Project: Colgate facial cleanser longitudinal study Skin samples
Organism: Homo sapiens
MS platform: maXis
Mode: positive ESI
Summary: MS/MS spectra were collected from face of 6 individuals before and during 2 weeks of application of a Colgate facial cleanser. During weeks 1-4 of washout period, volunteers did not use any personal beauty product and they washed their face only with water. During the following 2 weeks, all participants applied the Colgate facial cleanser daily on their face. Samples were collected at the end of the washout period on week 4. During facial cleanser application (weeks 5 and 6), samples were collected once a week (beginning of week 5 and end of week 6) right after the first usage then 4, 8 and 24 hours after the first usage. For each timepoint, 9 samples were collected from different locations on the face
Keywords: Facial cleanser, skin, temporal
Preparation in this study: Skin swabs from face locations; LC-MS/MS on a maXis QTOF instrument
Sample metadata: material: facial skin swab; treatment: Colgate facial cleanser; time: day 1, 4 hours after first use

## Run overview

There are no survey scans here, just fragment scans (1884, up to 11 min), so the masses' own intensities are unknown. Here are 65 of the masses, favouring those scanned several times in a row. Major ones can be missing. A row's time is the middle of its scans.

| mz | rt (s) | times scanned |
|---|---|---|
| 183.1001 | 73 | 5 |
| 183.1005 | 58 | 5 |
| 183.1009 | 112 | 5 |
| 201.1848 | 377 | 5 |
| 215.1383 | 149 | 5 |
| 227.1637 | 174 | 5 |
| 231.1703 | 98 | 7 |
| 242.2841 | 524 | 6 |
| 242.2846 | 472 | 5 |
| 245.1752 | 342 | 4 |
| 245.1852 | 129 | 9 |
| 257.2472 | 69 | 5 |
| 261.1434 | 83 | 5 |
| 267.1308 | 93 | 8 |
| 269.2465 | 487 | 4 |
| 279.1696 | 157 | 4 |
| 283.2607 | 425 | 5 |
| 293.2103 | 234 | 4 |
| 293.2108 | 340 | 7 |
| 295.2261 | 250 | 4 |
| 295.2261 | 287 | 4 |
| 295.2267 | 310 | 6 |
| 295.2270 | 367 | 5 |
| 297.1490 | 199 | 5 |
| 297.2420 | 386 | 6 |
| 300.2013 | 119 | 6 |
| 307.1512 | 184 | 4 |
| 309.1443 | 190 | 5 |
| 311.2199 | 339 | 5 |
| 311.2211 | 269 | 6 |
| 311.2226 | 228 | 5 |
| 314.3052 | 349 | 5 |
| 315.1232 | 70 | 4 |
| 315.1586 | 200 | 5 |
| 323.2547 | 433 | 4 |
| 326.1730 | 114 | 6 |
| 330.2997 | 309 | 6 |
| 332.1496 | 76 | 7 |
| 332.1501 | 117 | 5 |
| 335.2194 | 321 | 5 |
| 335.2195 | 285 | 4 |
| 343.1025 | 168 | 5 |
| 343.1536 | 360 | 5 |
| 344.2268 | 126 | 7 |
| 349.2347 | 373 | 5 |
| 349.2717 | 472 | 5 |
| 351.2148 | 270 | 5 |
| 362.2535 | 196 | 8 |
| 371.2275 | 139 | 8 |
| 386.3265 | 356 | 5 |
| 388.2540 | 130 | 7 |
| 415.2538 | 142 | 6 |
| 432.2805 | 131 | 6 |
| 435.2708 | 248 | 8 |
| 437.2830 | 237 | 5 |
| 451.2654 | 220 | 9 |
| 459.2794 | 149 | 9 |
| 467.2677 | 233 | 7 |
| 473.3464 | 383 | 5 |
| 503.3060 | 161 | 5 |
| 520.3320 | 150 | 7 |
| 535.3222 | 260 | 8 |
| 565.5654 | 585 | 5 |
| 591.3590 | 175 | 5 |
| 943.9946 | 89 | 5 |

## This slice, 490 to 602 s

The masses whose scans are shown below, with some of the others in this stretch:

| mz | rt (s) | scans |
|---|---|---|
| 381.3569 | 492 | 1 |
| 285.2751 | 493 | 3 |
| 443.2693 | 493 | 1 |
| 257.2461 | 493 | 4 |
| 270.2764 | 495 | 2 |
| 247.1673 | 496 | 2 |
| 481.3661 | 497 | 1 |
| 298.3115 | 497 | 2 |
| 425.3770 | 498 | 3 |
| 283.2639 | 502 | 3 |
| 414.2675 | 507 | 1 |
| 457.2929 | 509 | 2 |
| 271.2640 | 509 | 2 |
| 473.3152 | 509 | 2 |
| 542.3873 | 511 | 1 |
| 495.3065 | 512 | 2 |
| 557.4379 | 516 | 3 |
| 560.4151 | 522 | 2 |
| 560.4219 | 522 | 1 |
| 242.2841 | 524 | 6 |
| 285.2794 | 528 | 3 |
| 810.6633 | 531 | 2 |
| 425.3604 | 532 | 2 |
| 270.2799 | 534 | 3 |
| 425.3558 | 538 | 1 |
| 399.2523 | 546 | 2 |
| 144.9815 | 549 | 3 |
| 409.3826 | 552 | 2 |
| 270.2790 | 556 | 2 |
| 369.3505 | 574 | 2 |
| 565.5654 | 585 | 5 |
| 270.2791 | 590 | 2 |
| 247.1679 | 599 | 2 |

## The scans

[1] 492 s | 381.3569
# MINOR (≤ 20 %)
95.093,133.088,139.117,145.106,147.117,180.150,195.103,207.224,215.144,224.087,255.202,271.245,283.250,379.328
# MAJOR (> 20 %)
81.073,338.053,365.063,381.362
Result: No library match. Formula: undetermined. By mass alone: 147.117 C11H15+.

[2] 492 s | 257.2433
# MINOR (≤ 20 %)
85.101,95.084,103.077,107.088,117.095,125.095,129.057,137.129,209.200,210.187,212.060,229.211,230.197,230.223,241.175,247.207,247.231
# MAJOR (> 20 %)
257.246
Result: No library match. Formula: undetermined. Neutral losses: C2H4 to 229.211.

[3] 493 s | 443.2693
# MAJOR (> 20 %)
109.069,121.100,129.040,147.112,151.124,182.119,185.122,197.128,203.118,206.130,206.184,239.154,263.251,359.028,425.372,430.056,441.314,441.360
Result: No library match. Formula: undetermined. By mass alone: 151.124 C9H15N2+, 147.112 C6H15N2O2+.

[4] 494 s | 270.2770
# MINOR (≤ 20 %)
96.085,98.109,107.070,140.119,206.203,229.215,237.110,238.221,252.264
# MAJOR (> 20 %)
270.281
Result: Ion formula C17H36NO+; adduct and structure open. A better scan would help confirm this.

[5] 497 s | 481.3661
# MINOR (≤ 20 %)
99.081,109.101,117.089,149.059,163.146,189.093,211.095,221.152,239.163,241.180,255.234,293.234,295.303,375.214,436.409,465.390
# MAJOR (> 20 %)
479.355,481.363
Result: Best ion formula, uncertain: C30H50NaO3+. This ion alone may not settle the call.

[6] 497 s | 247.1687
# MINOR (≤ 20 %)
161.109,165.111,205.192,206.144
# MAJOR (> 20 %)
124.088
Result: Ion formula C16H23O2+; adduct and structure open.

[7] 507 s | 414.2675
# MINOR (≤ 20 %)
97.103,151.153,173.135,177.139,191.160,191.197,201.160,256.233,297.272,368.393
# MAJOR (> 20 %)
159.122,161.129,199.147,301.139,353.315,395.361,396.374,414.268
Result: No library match. Formula: undetermined.

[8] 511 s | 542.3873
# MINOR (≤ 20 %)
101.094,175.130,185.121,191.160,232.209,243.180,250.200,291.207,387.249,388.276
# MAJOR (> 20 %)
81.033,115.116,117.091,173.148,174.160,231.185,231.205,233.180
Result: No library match. Formula: undetermined. By mass alone: 174.160 C8H20N3O+.

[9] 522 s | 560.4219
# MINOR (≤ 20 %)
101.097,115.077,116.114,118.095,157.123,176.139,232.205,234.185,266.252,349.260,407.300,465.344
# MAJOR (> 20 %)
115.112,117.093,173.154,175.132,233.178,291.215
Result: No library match. Formula: undetermined. By mass alone: 157.123 C9H17O2+, 115.112 C7H15O+, 101.097 C6H13O+.

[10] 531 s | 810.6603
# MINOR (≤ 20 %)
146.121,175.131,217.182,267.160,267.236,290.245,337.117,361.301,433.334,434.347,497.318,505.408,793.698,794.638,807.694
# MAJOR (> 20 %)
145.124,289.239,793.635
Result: Best ion formula, uncertain: C51H88NO6+.

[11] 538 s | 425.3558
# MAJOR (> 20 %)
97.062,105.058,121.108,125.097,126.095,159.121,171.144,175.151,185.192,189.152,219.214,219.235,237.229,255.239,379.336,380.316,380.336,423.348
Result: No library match. Formula: undetermined. Neutral losses: CH3NO to 380.336. By mass alone: 125.097 C8H13O+.

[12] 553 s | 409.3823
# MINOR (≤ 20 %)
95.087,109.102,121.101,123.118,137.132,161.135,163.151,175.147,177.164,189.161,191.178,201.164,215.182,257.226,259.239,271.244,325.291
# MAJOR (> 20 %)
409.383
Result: Ion formula C30H49+; adduct and structure open.
Peaks: 109.102 = C8H13+; 121.101 = C9H13+; 137.132 = C10H17+; 175.147 = C13H19+; 177.164 = C13H21+; 191.178 = C14H23+; 201.164 = C15H21+; 257.226 = C19H29+ (loss of C11H20); 271.244 = C20H31+ (loss of C10H18); 325.291 = C24H37+ (loss of C6H12); 409.383 = precursor

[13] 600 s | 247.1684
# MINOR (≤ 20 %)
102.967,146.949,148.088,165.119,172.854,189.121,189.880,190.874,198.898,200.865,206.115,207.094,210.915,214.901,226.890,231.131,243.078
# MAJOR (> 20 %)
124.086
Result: Best ion formula, uncertain: C16H23O2+. Much of the strong signal is not assigned to this ion.

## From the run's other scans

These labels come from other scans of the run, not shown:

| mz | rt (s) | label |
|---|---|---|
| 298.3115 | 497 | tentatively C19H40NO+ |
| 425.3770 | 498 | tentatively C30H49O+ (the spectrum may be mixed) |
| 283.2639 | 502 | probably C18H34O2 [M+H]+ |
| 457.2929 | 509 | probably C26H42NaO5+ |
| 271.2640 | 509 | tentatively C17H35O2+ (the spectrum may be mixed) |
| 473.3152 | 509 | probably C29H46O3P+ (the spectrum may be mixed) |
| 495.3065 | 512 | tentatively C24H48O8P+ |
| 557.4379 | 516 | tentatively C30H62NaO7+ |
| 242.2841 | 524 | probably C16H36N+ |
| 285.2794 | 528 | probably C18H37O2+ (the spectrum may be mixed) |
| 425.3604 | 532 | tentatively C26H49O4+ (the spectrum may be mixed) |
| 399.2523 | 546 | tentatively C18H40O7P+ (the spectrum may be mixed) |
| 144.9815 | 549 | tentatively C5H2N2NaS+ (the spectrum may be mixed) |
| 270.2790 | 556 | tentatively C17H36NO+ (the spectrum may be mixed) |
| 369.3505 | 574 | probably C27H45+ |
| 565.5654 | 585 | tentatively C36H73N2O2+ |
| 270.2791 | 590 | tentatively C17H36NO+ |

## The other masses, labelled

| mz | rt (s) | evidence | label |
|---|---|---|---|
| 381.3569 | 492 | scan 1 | unknown |
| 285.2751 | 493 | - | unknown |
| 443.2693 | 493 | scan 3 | unknown |
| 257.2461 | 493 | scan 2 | unknown |
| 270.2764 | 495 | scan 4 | probably C17H36NO+ |
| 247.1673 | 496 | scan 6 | C16H23O2+ |
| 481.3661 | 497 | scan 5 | tentatively C30H50NaO3+ |
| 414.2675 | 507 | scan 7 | unknown |
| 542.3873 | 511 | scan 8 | unknown |
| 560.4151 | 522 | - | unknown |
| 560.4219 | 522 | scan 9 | unknown |
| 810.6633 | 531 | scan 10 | tentatively C51H88NO6+ |
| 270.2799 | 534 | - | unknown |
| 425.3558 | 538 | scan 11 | unknown |
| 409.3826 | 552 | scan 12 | C30H49+ |
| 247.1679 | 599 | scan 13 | tentatively C16H23O2+ (the spectrum may be mixed) |